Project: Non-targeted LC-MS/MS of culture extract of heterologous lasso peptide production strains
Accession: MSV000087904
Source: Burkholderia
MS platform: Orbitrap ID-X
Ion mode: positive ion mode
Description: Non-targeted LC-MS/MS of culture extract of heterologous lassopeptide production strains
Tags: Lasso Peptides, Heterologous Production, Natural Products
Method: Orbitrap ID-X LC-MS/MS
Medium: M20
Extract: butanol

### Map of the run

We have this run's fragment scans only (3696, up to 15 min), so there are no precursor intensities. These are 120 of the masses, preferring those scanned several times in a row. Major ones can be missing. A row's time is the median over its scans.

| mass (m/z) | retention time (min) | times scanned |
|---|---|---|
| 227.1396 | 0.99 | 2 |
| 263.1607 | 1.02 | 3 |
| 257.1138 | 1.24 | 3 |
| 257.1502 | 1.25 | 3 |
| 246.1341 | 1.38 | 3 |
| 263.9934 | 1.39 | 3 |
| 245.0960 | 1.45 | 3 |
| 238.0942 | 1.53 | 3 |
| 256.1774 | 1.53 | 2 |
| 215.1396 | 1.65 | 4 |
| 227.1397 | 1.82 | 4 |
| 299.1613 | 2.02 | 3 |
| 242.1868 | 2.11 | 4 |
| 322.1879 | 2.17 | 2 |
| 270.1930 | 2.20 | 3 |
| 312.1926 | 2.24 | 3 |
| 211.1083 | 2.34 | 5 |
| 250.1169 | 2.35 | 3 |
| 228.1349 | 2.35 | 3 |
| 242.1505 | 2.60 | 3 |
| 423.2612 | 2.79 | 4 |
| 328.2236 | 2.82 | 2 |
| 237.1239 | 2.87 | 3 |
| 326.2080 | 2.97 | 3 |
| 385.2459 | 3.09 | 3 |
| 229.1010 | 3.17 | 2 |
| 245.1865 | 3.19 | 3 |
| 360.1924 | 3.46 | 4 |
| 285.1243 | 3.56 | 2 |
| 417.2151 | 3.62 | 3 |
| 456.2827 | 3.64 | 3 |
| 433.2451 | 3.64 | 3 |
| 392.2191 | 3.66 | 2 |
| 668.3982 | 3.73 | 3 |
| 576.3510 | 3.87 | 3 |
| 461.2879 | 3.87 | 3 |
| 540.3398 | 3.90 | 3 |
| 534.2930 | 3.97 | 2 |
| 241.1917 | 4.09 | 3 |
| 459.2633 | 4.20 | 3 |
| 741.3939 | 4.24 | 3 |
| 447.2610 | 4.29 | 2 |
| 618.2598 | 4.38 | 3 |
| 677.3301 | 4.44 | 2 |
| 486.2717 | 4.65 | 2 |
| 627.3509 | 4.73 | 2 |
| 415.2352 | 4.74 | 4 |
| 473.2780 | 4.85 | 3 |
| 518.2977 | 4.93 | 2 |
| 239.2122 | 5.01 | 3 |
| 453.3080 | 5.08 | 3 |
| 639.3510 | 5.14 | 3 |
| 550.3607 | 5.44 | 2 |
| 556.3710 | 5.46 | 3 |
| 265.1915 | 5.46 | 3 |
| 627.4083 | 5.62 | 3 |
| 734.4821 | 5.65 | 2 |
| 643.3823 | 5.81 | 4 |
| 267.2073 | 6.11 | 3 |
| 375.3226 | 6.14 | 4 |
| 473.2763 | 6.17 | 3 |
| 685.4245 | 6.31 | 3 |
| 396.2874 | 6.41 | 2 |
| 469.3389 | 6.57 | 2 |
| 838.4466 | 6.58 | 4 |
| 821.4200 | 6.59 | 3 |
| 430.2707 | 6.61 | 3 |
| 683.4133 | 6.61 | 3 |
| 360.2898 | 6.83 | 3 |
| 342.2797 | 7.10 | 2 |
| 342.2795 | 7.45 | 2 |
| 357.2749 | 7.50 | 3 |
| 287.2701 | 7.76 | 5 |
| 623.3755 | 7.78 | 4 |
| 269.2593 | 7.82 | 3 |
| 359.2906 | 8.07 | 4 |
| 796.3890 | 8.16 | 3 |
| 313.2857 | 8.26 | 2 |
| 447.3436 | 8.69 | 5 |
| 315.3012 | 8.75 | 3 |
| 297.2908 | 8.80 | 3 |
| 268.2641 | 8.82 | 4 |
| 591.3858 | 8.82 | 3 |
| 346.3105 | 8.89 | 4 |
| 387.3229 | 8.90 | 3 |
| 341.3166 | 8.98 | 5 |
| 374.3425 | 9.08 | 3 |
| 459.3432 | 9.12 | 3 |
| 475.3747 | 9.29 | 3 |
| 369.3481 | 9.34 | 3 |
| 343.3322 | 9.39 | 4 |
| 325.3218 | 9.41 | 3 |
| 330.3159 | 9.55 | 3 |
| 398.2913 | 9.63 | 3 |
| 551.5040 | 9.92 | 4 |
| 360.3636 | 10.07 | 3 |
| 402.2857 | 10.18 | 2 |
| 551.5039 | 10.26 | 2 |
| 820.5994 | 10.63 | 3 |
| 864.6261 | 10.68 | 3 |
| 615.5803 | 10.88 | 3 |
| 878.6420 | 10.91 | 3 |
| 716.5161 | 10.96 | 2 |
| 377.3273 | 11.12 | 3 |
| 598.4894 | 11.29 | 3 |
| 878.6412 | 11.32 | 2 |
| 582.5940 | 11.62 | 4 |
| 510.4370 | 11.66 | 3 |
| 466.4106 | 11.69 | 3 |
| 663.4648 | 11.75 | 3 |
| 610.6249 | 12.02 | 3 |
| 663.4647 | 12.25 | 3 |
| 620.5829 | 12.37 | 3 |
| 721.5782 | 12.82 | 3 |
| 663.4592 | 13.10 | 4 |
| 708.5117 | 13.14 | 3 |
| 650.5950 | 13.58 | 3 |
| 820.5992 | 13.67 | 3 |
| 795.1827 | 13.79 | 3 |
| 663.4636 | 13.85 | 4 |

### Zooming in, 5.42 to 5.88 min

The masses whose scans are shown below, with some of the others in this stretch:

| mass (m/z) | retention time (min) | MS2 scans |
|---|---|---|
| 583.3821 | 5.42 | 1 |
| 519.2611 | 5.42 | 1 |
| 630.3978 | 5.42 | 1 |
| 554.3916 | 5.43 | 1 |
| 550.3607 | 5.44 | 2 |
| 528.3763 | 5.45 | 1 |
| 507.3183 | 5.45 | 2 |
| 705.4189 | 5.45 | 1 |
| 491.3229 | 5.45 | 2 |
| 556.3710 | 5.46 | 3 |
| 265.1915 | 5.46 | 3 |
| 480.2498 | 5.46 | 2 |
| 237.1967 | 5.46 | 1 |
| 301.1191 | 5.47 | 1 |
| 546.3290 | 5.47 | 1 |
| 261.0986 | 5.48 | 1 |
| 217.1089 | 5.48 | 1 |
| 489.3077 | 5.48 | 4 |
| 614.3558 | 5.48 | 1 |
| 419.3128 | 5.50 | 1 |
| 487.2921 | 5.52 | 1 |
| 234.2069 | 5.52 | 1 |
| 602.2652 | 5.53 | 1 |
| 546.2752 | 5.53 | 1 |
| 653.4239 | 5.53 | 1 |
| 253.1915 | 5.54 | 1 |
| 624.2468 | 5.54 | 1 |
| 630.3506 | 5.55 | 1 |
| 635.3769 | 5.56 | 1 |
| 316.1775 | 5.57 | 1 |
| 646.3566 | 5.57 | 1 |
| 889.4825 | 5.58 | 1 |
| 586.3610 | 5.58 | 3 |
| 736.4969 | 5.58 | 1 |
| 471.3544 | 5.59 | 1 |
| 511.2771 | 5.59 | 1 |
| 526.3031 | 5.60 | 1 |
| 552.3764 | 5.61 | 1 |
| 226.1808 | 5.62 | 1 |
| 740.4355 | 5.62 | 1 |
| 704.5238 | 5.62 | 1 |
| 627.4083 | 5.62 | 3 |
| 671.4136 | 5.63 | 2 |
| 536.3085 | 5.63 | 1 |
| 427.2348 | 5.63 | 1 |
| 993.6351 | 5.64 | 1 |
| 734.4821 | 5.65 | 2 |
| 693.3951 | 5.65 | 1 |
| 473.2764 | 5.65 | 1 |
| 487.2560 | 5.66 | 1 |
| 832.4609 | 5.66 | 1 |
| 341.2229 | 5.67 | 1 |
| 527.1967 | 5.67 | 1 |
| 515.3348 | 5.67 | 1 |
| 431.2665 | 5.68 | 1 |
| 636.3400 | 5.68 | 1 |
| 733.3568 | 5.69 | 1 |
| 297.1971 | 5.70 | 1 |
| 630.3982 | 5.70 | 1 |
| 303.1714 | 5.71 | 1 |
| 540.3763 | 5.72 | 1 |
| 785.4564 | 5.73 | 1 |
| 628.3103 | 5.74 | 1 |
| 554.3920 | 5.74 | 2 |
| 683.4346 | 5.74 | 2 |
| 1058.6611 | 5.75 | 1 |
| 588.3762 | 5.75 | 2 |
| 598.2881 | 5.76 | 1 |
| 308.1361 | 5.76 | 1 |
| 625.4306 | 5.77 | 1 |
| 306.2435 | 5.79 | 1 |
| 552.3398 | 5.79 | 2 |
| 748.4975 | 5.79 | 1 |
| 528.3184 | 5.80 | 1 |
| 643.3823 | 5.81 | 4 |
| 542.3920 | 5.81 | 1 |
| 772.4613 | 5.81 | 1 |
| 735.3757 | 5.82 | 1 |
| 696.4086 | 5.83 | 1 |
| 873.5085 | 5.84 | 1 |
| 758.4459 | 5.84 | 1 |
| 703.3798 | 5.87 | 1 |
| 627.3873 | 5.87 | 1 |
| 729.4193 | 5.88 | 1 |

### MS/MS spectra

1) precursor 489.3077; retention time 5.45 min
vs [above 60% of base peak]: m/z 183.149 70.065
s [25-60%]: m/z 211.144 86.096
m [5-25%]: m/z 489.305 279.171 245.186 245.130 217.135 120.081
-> Likely formula C26H40N4O5 ([M+H]+, ion C26H41N4O5+). Likely class: Polypeptides.
Possible structures for C26H40N4O5 [M+H]+ (probability):
  CCC(C)C(NC(=O)C(NC(=O)C1CCCN1C(=O)C(N)Cc1ccccc1)C(C)CC)C(=O)O (in silico), p=0.08
  CCC(C)C(NC(=O)C1CCCN1C(=O)C(N)Cc1ccccc1)C(=O)NC(CC(C)C)C(=O)O (in silico), p=0.04
  CCC(C)C(NC(=O)C(CC(C)C)NC(=O)C1CCCN1C(=O)C(N)Cc1ccccc1)C(=O)O (in silico), p=0.03
  something else, p=0.85
Fragment ions:
  70.065 = C4H8N+
  86.096 = C5H12N+
  120.081 = C8H10N+
  183.149 = C10H19N2O+
  211.144 = C11H19N2O2+
  245.130 = C14H17N2O2+
  245.186 = C12H25N2O3+
  279.171 = C15H23N2O3+
  489.305 = precursor

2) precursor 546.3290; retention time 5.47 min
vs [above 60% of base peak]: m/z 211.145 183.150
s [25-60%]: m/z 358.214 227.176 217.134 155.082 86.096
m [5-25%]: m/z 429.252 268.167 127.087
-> Best ion formula, uncertain: C28H44N5O6+.
Fragment ions:
  86.096 = C5H12N+
  127.087 = C6H11N2O+
  155.082 = C7H11N2O2+
  183.150 = C10H19N2O+
  211.145 = C11H19N2O2+
  217.134 = C13H17N2O+
  227.176 = C12H23N2O2+

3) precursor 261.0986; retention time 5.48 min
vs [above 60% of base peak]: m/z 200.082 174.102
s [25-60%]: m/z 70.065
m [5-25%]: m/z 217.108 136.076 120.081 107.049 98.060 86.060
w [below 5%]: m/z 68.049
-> Likely formula C12H12N4O3 ([M+H]+, ion C12H13N4O3+).
Fragment ions:
  68.049 = C4H6N+
  70.065 = C4H8N+
  86.060 = C4H8NO+
  98.060 = C5H8NO+
  107.049 = C7H7O+
  120.081 = C8H10N+
  136.076 = C8H10NO+
  174.102 = C10H12N3+
  200.082 = C11H10N3O+
  217.108 = C11H13N4O+

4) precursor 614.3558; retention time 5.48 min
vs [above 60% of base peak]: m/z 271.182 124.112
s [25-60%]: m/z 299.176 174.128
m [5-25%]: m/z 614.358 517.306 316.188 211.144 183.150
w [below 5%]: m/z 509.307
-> Low-mass fragments fit 174.128 C12H16N+, 124.112 C8H14N+.

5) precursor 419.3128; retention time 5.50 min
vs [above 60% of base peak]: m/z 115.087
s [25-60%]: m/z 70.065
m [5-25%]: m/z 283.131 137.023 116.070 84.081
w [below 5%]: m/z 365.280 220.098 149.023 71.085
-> Best ion formula, uncertain: C21H43N2O6+. This ion alone may not settle the call.
Fragment ions:
  70.065 = C4H8N+
  84.081 = C5H10N+
  115.087 = C5H11N2O+
  116.070 = C5H10NO2+
  137.023 = C7H5O3+

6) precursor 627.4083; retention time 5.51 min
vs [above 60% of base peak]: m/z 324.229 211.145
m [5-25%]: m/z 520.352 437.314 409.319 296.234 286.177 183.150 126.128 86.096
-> Likely formula C30H54N6O8 ([M+H]+, ion C30H55N6O8+). Likely class: Polypeptides.
Fragment ions:
  86.096 = C5H12N+
  126.128 = C8H16N+
  183.150 = C10H19N2O+
  211.145 = C11H19N2O2+
  286.177 = C13H24N3O4+
  296.234 = C16H30N3O2+

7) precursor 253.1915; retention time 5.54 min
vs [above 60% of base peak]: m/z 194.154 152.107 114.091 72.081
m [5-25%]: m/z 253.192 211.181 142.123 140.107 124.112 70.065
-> Likely formula C14H24N2O2 ([M+H]+, ion C14H25N2O2+).
Fragment ions:
  70.065 = C4H8N+
  72.081 = C4H10N+
  114.091 = C6H12NO+
  124.112 = C8H14N+
  140.107 = C8H14NO+
  142.123 = C8H16NO+
  152.107 = C9H14NO+
  194.154 = C12H20NO+
  211.181 = C12H23N2O+
  253.192 = precursor

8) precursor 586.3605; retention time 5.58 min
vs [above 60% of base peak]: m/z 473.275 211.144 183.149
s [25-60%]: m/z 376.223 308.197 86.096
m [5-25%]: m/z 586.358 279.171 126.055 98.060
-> Likely formula C31H47N5O6 ([M+H]+, ion C31H48N5O6+). Likely class: Polypeptides.
Possible structures for C31H47N5O6 [M+H]+ (probability):
  CCC(C)C(N)C(=O)N1CCCC1C(=O)N1CCCC1C(=O)NC(CC(C)C)C(=O)NC(Cc1ccccc1)C(=O)O (in silico), p=0.08
  CC(C)CC(N)C(=O)N1CCCC1C(=O)N1CCCC1C(=O)NC(CC(C)C)C(=O)NC(Cc1ccccc1)C(=O)O (in silico), p=0.05
  something else, p=0.87
Fragment ions:
  86.096 = C5H12N+
  98.060 = C5H8NO+
  126.055 = C6H8NO2+
  183.149 = C10H19N2O+
  211.144 = C11H19N2O2+
  279.171 = C15H23N2O3+
  308.197 = C16H26N3O3+
  376.223 = C20H30N3O4+
  473.275 = C25H37N4O5+
  586.358 = precursor

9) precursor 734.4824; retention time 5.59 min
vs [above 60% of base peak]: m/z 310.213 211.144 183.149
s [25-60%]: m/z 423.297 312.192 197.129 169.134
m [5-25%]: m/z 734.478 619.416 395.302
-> Low-mass fragments fit 169.134 C9H17N2O+.

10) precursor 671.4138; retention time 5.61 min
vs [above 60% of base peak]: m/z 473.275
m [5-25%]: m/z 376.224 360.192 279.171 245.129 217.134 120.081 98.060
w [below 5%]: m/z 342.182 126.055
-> Likely formula C35H54N6O7 ([M+H]+, ion C35H55N6O7+). Likely class: Polypeptides.
Possible structures for C35H54N6O7 [M+H]+ (probability):
  CC(C)CC(NC(=O)C(Cc1ccccc1)NC(=O)C1CCCN1C(=O)C1CCCN1C(=O)C(NC(=O)C(N)C(C)C)C(C)C)C(=O)O, p=0.57
  CCC(C)C(NC(=O)C(Cc1ccccc1)NC(=O)C1CCCN1C(=O)C1CCCN1C(=O)C(NC(=O)C(N)C(C)C)C(C)C)C(=O)O (in silico), p=0.05
  something else, p=0.38
Fragment ions:
  98.060 = C5H8NO+
  120.081 = C8H10N+
  126.055 = C6H8NO2+
  217.134 = C13H17N2O+
  245.129 = C14H17N2O2+
  279.171 = C15H23N2O3+
  342.182 = C19H24N3O3+
  360.192 = C19H26N3O4+
  376.224 = C20H30N3O4+
  473.275 = C25H37N4O5+

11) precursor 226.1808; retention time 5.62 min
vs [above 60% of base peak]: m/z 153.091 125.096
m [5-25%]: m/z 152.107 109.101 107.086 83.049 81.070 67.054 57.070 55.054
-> Best ion formula, uncertain: C13H24NO2+.
Fragment ions:
  55.054 = C4H7+
  57.070 = C4H9+
  67.054 = C5H7+
  81.070 = C6H9+
  83.049 = C5H7O+
  107.086 = C8H11+
  109.101 = C8H13+
  125.096 = C8H13O+
  152.107 = C9H14NO+
  153.091 = C9H13O2+

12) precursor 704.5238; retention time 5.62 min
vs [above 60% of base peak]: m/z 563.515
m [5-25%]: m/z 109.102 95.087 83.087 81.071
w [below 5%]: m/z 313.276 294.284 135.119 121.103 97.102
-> The ion is C38H75NO8P+. Likely class: Glycerophospholipids.
Fragment ions:
  563.515 = C33H72O4P+

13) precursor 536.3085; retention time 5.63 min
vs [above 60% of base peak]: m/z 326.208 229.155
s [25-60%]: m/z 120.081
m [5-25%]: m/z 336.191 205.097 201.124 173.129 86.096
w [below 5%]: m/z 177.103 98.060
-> Best ion formula, uncertain: C26H42N5O7+.
Fragment ions:
  86.096 = C5H12N+
  98.060 = C5H8NO+
  120.081 = C8H10N+
  173.129 = C8H17N2O2+
  177.103 = C10H13N2O+
  201.124 = C9H17N2O3+
  205.097 = C11H13N2O2+
  229.155 = C11H21N2O3+
  326.208 = C16H28N3O4+
  336.191 = C17H26N3O4+

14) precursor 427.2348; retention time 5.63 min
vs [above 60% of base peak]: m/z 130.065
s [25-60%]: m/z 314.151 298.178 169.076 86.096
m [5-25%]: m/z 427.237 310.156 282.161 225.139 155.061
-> Best ion formula, uncertain: C23H31N4O4+.
Fragment ions:
  86.096 = C5H12N+
  130.065 = C9H8N+
  155.061 = C10H7N2+
  169.076 = C11H9N2+
  225.139 = C15H17N2+
  298.178 = C17H22N4O+•
  427.237 = precursor

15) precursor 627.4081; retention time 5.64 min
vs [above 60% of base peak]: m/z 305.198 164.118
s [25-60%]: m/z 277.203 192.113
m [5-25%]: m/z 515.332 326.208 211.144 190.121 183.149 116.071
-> Likely formula C30H54N6O8 ([M+H]+, ion C30H55N6O8+). Likely class: Polypeptides. This scan alone may not settle the call.
Fragment ions:
  116.071 = C5H10NO2+
  164.118 = C9H14N3+
  183.149 = C10H19N2O+
  192.113 = C10H14N3O+
  211.144 = C11H19N2O2+
  277.203 = C15H25N4O+
  305.198 = C16H25N4O2+
  326.208 = C16H28N3O4+

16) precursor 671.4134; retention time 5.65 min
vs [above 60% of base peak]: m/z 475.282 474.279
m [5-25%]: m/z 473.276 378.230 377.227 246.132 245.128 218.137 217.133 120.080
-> Tentatively CC(C)CC(NC(=O)C(Cc1ccccc1)NC(=O)C1CCCN1C(=O)C1CCCN1C(=O)C(NC(=O)C(N)C(C)C)C(C)C)C(=O)O or a related isomer (C35H54N6O7, [M+H]+). Likely class: Polypeptides.
Possible structures for C35H54N6O7 [M+H]+ (probability):
  CC(C)CC(NC(=O)C(Cc1ccccc1)NC(=O)C1CCCN1C(=O)C1CCCN1C(=O)C(NC(=O)C(N)C(C)C)C(C)C)C(=O)O, p=0.23
  CCC(C)C(NC(=O)C(Cc1ccccc1)NC(=O)C1CCCN1C(=O)C1CCCN1C(=O)C(NC(=O)C(N)C(C)C)C(C)C)C(=O)O (in silico), p=0.03
  something else, p=0.74
Fragment ions:
  120.080 = C8H10N+
  217.133 = C13H17N2O+
  245.128 = C14H17N2O2+
  473.276 = C25H37N4O5+
  475.282 = C26H39N2O6+

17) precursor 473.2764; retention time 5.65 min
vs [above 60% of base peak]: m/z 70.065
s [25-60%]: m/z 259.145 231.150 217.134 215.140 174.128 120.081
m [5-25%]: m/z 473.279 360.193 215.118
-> Best ion formula, uncertain: C25H37N4O5+.
Fragment ions:
  70.065 = C4H8N+
  120.081 = C8H10N+
  174.128 = C12H16N+
  215.118 = C13H15N2O+
  215.140 = C10H19N2O3+
  217.134 = C13H17N2O+
  231.150 = C14H19N2O+
  259.145 = C15H19N2O2+
  360.193 = C19H26N3O4+
  473.279 = precursor

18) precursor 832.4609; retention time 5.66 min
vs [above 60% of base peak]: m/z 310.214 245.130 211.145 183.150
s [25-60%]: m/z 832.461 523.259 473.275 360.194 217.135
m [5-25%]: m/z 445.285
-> No confident match or formula.

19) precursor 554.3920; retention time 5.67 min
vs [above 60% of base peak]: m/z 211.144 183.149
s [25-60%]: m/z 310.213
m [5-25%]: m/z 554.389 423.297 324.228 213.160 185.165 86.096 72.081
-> Likely formula C28H51N5O6 ([M+H]+, ion C28H52N5O6+). Likely class: Polypeptides.
Fragment ions:
  72.081 = C4H10N+
  86.096 = C5H12N+
  183.149 = C10H19N2O+
  185.165 = C10H21N2O+
  211.144 = C11H19N2O2+
  213.160 = C11H21N2O2+
  310.213 = C16H28N3O3+
  324.228 = C17H30N3O3+
  423.297 = C22H39N4O4+
  554.389 = precursor

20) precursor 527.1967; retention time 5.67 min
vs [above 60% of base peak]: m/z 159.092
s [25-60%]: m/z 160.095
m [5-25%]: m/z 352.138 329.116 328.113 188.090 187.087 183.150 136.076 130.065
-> Likely formula C26H30N4O6S ([M+H]+, ion C26H31N4O6S+).
Fragment ions:
  130.065 = C9H8N+
  136.076 = C8H10NO+
  159.092 = C10H11N2+
  183.150 = C10H19N2O+
  187.087 = C11H11N2O+
  352.138 = C15H20N4O6+•

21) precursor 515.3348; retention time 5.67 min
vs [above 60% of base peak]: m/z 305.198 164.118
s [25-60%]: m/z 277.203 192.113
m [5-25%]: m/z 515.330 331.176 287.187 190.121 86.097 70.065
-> Low-mass fragments fit 164.118 C9H14N3+, 86.097 C5H12N+, 70.065 C4H8N+.

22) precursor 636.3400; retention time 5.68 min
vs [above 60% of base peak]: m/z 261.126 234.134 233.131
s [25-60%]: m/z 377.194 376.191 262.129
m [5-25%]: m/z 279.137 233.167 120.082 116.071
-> Likely formula C34H45N5O7 ([M+H]+, ion C34H46N5O7+).
Possible structures for C34H45N5O7 [M+H]+ (probability):
  CCC(C)C(NC(=O)C(N)Cc1ccccc1)C(=O)N1CCCC1C(=O)NC(Cc1ccc(O)cc1)C(=O)N1CCCC1C(=O)O (in silico), p=0.06
  CC(C)CC(NC(=O)C(N)Cc1ccccc1)C(=O)N1CCCC1C(=O)NC(Cc1ccc(O)cc1)C(=O)N1CCCC1C(=O)O (in silico), p=0.04
  something else, p=0.90
Fragment ions:
  116.071 = C5H10NO2+
  120.082 = C8H10N+
  261.126 = C17H15N3+•
  279.137 = C19H19O2+
  376.191 = C24H26NO3+

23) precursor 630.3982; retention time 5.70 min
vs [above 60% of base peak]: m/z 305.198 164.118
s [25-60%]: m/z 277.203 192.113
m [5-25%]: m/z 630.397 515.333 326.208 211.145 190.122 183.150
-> Best ion formula, uncertain: C32H52N7O6+.
Fragment ions:
  164.118 = C9H14N3+
  183.150 = C10H19N2O+
  192.113 = C10H14N3O+
  211.145 = C11H19N2O2+
  277.203 = C15H25N4O+
  305.198 = C16H25N4O2+
  515.333 = C27H43N6O4+
  630.397 = precursor

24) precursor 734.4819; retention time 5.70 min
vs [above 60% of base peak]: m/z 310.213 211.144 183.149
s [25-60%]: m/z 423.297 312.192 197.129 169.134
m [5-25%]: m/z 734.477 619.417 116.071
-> Low-mass fragments fit 169.134 C9H17N2O+, 116.071 C5H10NO2+.

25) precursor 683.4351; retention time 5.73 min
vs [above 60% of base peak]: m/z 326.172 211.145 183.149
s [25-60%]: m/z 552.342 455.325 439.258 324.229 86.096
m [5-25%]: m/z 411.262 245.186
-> Likely formula C33H58N6O9 ([M+H]+, ion C33H59N6O9+).
Fragment ions:
  86.096 = C5H12N+
  183.149 = C10H19N2O+
  211.145 = C11H19N2O2+
  245.186 = C12H25N2O3+
  324.229 = C17H30N3O3+
  411.262 = C22H37NO6+•
  439.258 = C23H37NO7+•

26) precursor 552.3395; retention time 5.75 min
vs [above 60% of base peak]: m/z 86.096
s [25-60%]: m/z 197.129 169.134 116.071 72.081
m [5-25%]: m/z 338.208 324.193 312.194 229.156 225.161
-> Likely formula C27H45N5O7 ([M+H]+, ion C27H46N5O7+).
Fragment ions:
  72.081 = C4H10N+
  86.096 = C5H12N+
  116.071 = C5H10NO2+
  169.134 = C9H17N2O+
  197.129 = C10H17N2O2+
  225.161 = C12H21N2O2+
  229.156 = C11H21N2O3+
  338.208 = C17H28N3O4+

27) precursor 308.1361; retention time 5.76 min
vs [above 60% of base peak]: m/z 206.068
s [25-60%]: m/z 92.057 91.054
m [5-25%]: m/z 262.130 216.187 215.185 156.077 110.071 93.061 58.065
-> Formula C13H17N5O4 ([M+H]+), rings plus double bonds: 8. No structure assigned.
Fragment ions:
  58.065 = C3H8N+
  91.054 = C7H7+
  110.071 = C5H8N3+
  156.077 = C6H10N3O2+
  206.068 = C8H8N5O2+
  262.130 = C12H16N5O2+

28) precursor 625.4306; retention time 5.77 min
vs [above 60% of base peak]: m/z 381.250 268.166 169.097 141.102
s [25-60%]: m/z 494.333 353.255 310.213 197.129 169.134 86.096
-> Likely formula C31H56N6O7 ([M+H]+, ion C31H57N6O7+). Likely class: Polypeptides.
Fragment ions:
  86.096 = C5H12N+
  141.102 = C7H13N2O+
  169.097 = C8H13N2O2+
  169.134 = C9H17N2O+
  197.129 = C10H17N2O2+
  268.166 = C13H22N3O3+
  310.213 = C16H28N3O3+
  381.250 = C19H33N4O4+
  494.333 = C25H44N5O5+

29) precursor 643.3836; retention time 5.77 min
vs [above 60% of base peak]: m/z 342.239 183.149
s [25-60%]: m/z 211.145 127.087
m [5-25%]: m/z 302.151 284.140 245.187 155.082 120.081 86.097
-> Tentatively CCC(C)C(NC(=O)C1CCCN1C(=O)C(Cc1ccccc1)NC(=O)C1CCCN1C(=O)CN)C(=O)NC(CC(C)C)C(=O)O or a related isomer (C33H50N6O7, [M+H]+). Likely class: Polypeptides.
Possible structures for C33H50N6O7 [M+H]+ (probability):
  CCC(C)C(NC(=O)C1CCCN1C(=O)C(Cc1ccccc1)NC(=O)C1CCCN1C(=O)CN)C(=O)NC(CC(C)C)C(=O)O, p=0.14
  CCC(C)C(NC(=O)C(NC(=O)C1CCCN1C(=O)C(Cc1ccccc1)NC(=O)C1CCCN1C(=O)CN)C(C)CC)C(=O)O, p=0.09
  CC(C)CC(NC(=O)C(CC(C)C)NC(=O)C1CCCN1C(=O)C(Cc1ccccc1)NC(=O)C1CCCN1C(=O)CN)C(=O)O (in silico), p=0.04
  something else, p=0.73
Fragment ions:
  86.097 = C5H12N+
  120.081 = C8H10N+
  127.087 = C6H11N2O+
  155.082 = C7H11N2O2+
  183.149 = C10H19N2O+
  211.145 = C11H19N2O2+
  245.187 = C12H25N2O3+
  284.140 = C16H18N3O2+
  342.239 = C17H32N3O4+

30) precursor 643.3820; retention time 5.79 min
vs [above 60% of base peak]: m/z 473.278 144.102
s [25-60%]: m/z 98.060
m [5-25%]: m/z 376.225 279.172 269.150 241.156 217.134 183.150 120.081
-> Likely formula C33H50N6O7 ([M+H]+, ion C33H51N6O7+). Likely class: Polypeptides. This scan alone may not settle the call.
Possible structures for C33H50N6O7 [M+H]+ (probability):
  CCC(C)C(NC(=O)C1CCCN1C(=O)C(Cc1ccccc1)NC(=O)C1CCCN1C(=O)CN)C(=O)NC(CC(C)C)C(=O)O, p=0.15
  CCC(C)C(NC(=O)C(NC(=O)C1CCCN1C(=O)C(Cc1ccccc1)NC(=O)C1CCCN1C(=O)CN)C(C)CC)C(=O)O, p=0.08
  something else, p=0.77
Fragment ions:
  98.060 = C5H8NO+
  120.081 = C8H10N+
  144.102 = C7H14NO2+
  183.150 = C10H19N2O+
  217.134 = C13H17N2O+
  241.156 = C12H21N2O3+
  279.172 = C15H23N2O3+

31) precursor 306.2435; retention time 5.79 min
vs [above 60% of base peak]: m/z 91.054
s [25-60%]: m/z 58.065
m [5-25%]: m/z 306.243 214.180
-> Likely formula C19H32NO2 ([M]+, ion C19H32NO2+). Likely class: Benzene and substituted derivatives.
Possible structures for C19H32NO2 [M]+ (probability):
  C[N+](C)(CCCCCCCCCC(=O)O)Cc1ccccc1 (in silico), p=0.21
  something else, p=0.79
Fragment ions:
  58.065 = C3H8N+
  91.054 = C7H7+
  214.180 = C12H24NO2+
  306.243 = precursor

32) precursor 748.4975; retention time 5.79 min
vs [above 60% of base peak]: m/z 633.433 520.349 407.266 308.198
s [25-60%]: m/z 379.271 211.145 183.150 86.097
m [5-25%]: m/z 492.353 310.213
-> Likely formula C38H65N7O8 ([M+H]+, ion C38H66N7O8+). Likely class: Polypeptides.
Fragment ions:
  86.097 = C5H12N+
  183.150 = C10H19N2O+
  211.145 = C11H19N2O2+
  308.198 = C16H26N3O3+
  310.213 = C16H28N3O3+
  379.271 = C20H35N4O3+
  407.266 = C21H35N4O4+
  520.349 = C27H46N5O5+
  633.433 = C33H57N6O6+

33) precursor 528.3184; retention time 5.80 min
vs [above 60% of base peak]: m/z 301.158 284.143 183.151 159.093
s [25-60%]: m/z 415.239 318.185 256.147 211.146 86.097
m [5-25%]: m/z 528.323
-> Likely formula C28H41N5O5 ([M+H]+, ion C28H42N5O5+).

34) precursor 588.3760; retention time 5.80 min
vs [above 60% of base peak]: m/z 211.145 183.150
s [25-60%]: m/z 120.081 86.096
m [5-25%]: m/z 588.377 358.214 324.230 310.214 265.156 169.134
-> Likely formula C31H49N5O6 ([M+H]+, ion C31H50N5O6+). Likely class: Polypeptides.
Fragment ions:
  86.096 = C5H12N+
  120.081 = C8H10N+
  169.134 = C9H17N2O+
  183.150 = C10H19N2O+
  211.145 = C11H19N2O2+
  265.156 = C14H21N2O3+
  358.214 = C20H28N3O3+
  588.377 = precursor

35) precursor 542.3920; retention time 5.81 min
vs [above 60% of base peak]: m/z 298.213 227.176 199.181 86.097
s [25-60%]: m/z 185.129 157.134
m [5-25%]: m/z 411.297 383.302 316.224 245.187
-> Likely formula C27H51N5O6 ([M+H]+, ion C27H52N5O6+).
Fragment ions:
  86.097 = C5H12N+
  157.134 = C8H17N2O+
  185.129 = C9H17N2O2+
  199.181 = C11H23N2O+
  227.176 = C12H23N2O2+
  245.187 = C12H25N2O3+
  298.213 = C15H28N3O3+
  316.224 = C15H30N3O4+
  383.302 = C20H39N4O3+
  411.297 = C21H39N4O4+

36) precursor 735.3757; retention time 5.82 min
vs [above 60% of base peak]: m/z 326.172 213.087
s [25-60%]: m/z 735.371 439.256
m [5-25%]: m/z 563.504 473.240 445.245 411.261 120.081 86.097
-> Best ion formula, uncertain: C35H55N6O9S+.
Possible structures for C35H54N6O9S [M+H]+ (probability):
  CSCCC(NC(=O)C(CC(C)C)NC(=O)C(Cc1ccccc1)NC(=O)C(NC(=O)C(CCC(=O)O)NC(=O)C1CCCN1)C(C)C)C(=O)O, p=0.21
  CSCCC(N)C(=O)N1CCCC1C(=O)NC(CC(=O)O)C(=O)NC(CC(C)C)C(=O)NC(Cc1ccccc1)C(=O)NC(CC(C)C)C(=O)O (in silico), p=0.08
  something else, p=0.71
Fragment ions:
  86.097 = C5H12N+
  120.081 = C8H10N+
  326.172 = C15H24N3O5+
  411.261 = C20H35N4O5+
  439.256 = C21H35N4O6+
  735.371 = precursor

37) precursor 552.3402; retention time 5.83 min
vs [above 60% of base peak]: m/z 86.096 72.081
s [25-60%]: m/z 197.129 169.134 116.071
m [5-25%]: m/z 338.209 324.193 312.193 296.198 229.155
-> Likely formula C27H45N5O7 ([M+H]+, ion C27H46N5O7+). Likely class: Carboxylic acids and derivatives.
Fragment ions:
  72.081 = C4H10N+
  86.096 = C5H12N+
  116.071 = C5H10NO2+
  169.134 = C9H17N2O+
  197.129 = C10H17N2O2+
  229.155 = C11H21N2O3+
  296.198 = C15H26N3O3+
  312.193 = C15H26N3O4+
  324.193 = C16H26N3O4+
  338.209 = C19H30O5+•

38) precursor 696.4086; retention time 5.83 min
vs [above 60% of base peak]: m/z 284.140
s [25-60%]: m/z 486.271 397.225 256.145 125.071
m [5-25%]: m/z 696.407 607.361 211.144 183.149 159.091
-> Low-mass fragments fit 159.091 C10H11N2+. Candidate ion formulas, none certain: C35H58N3O11+ 0.15.

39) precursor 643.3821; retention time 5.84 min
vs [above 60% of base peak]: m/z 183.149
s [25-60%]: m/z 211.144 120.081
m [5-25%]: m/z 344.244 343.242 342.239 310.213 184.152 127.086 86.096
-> Likely formula C33H50N6O7 ([M+H]+, ion C33H51N6O7+). Likely class: Polypeptides.
Fragment ions:
  86.096 = C5H12N+
  120.081 = C8H10N+
  127.086 = C6H11N2O+
  183.149 = C10H19N2O+
  211.144 = C11H19N2O2+
  310.213 = C16H28N3O3+
  342.239 = C17H32N3O4+
  343.242 = C26H31+

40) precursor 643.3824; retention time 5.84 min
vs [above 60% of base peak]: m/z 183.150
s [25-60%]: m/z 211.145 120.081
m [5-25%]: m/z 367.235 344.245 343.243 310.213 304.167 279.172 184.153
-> Tentatively CCC(C)C(N)C(=O)NCC(=O)NC(Cc1ccccc1)C(=O)N1CCCC1C(=O)NC(CC(C)C)C(=O)N1CCCC1C(=O)O or a related isomer (C33H50N6O7, [M+H]+). Likely class: Polypeptides.
Fragment ions:
  120.081 = C8H10N+
  183.150 = C10H19N2O+
  211.145 = C11H19N2O2+
  279.172 = C15H23N2O3+
  310.213 = C16H28N3O3+
  343.243 = C26H31+
  344.245 = C19H30N5O+

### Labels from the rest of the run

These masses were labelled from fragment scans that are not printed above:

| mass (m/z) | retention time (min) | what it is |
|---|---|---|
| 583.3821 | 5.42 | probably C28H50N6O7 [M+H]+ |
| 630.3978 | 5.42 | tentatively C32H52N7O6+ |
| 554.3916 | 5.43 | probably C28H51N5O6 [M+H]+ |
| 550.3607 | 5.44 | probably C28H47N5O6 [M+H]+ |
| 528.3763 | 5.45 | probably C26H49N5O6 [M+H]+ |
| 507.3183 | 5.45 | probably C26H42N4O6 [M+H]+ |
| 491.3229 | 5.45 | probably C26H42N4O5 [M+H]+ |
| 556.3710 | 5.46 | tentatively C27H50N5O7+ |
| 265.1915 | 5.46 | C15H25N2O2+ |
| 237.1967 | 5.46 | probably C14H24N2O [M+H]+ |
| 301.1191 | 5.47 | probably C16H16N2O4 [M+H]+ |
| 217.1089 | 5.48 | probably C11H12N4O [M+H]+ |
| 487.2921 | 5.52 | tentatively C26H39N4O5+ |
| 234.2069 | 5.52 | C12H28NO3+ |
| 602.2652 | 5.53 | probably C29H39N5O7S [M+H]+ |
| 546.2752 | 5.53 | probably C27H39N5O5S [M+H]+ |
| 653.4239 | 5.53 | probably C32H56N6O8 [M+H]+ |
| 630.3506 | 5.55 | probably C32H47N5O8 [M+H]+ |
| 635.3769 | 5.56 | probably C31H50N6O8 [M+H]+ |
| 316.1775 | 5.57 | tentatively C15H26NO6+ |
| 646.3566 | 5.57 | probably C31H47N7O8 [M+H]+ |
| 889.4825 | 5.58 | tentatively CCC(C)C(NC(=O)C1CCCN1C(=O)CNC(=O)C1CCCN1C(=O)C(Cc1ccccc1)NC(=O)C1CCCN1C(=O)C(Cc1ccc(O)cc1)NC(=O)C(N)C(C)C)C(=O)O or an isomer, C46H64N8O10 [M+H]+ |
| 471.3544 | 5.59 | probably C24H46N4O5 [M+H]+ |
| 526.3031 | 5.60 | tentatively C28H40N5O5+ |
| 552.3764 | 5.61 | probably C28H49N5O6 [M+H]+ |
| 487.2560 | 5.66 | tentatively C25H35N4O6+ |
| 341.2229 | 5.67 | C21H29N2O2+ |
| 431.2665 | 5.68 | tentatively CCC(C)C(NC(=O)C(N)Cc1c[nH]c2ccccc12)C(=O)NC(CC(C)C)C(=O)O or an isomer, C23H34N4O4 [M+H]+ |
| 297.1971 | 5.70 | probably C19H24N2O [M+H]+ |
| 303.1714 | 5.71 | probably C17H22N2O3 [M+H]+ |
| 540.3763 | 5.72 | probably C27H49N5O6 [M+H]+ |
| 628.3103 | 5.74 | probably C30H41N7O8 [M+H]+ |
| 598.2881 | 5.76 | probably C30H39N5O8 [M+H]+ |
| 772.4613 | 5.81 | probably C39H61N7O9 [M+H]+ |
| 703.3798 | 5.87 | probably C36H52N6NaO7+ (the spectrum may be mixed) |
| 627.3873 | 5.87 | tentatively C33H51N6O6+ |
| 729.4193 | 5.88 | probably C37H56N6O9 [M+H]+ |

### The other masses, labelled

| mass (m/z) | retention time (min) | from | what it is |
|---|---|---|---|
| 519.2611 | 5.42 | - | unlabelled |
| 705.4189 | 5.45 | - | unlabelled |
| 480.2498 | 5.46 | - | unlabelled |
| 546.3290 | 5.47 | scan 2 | tentatively C28H44N5O6+ |
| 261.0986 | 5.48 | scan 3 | probably C12H12N4O3 [M+H]+ |
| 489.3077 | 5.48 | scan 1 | probably C26H40N4O5 [M+H]+ |
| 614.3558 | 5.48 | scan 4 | unlabelled |
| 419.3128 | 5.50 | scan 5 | tentatively C21H43N2O6+ |
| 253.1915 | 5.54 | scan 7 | probably C14H24N2O2 [M+H]+ |
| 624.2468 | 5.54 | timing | probably [M+Na]+ of the molecule that gives 602.2652 (C29H39N5O7S) |
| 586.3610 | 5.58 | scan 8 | probably C31H47N5O6 [M+H]+ |
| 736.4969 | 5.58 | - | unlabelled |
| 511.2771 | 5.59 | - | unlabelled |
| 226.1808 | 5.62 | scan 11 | tentatively C13H24NO2+ |
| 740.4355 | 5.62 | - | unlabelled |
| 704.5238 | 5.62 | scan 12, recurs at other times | C38H75NO8P+ (perhaps background, or a peak's tail) |
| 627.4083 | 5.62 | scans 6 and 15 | probably C30H54N6O8 [M+H]+ |
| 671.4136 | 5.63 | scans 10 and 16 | tentatively CC(C)CC(NC(=O)C(Cc1ccccc1)NC(=O)C1CCCN1C(=O)C1CCCN1C(=O)C(NC(=O)C(N)C(C)C)C(C)C)C(=O)O or an isomer, C35H54N6O7 [M+H]+ |
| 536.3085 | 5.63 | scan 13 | tentatively C26H42N5O7+ |
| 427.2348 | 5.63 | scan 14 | tentatively C23H31N4O4+ |
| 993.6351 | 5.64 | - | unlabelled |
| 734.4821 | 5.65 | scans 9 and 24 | unlabelled |
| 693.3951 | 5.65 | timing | probably [M+Na]+ of the molecule that gives 671.4136 (C35H54N6O7) |
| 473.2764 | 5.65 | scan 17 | tentatively C25H37N4O5+ |
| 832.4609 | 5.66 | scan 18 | unlabelled |
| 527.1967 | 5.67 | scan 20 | probably C26H30N4O6S [M+H]+ |
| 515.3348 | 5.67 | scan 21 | unlabelled |
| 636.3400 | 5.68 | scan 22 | probably C34H45N5O7 [M+H]+ |
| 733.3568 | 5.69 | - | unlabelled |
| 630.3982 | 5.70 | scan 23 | tentatively C32H52N7O6+ |
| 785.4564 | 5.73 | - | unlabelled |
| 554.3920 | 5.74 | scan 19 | probably C28H51N5O6 [M+H]+ |
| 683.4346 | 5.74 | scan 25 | probably C33H58N6O9 [M+H]+ |
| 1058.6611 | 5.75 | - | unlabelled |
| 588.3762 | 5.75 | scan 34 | probably C31H49N5O6 [M+H]+ |
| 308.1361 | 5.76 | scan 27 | probably C13H17N5O4 [M+H]+ |
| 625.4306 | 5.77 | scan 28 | probably C31H56N6O7 [M+H]+ |
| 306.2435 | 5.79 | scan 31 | probably C19H32NO2 [M]+ |
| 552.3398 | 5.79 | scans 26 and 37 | probably C27H45N5O7 [M+H]+ |
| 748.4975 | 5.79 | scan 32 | probably C38H65N7O8 [M+H]+ |
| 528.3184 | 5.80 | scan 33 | probably C28H41N5O5 [M+H]+ |
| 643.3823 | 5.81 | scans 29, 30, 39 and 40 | tentatively CCC(C)C(NC(=O)C1CCCN1C(=O)C(Cc1ccccc1)NC(=O)C1CCCN1C(=O)CN)C(=O)NC(CC(C)C)C(=O)O or an isomer, C33H50N6O7 [M+H]+ |
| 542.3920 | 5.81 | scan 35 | probably C27H51N5O6 [M+H]+ |
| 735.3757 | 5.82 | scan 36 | tentatively C35H55N6O9S+ |
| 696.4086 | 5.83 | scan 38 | unlabelled |
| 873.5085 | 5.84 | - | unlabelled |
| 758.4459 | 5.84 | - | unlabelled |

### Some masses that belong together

- At 5.53 min, 2 masses probably come from one molecule, C29H39N5O7S: 602.2652 [M+H]+ and 624.2468 [M+Na]+.
- At 5.63 min, 2 masses probably come from one molecule, tentatively CC(C)CC(NC(=O)C(Cc1ccccc1)NC(=O)C1CCCN1C(=O)C1CCCN1C(=O)C(NC(=O)C(N)C(C)C)C(C)C)C(=O)O or an isomer (C35H54N6O7): 671.4136 [M+H]+ and 693.3951 [M+Na]+.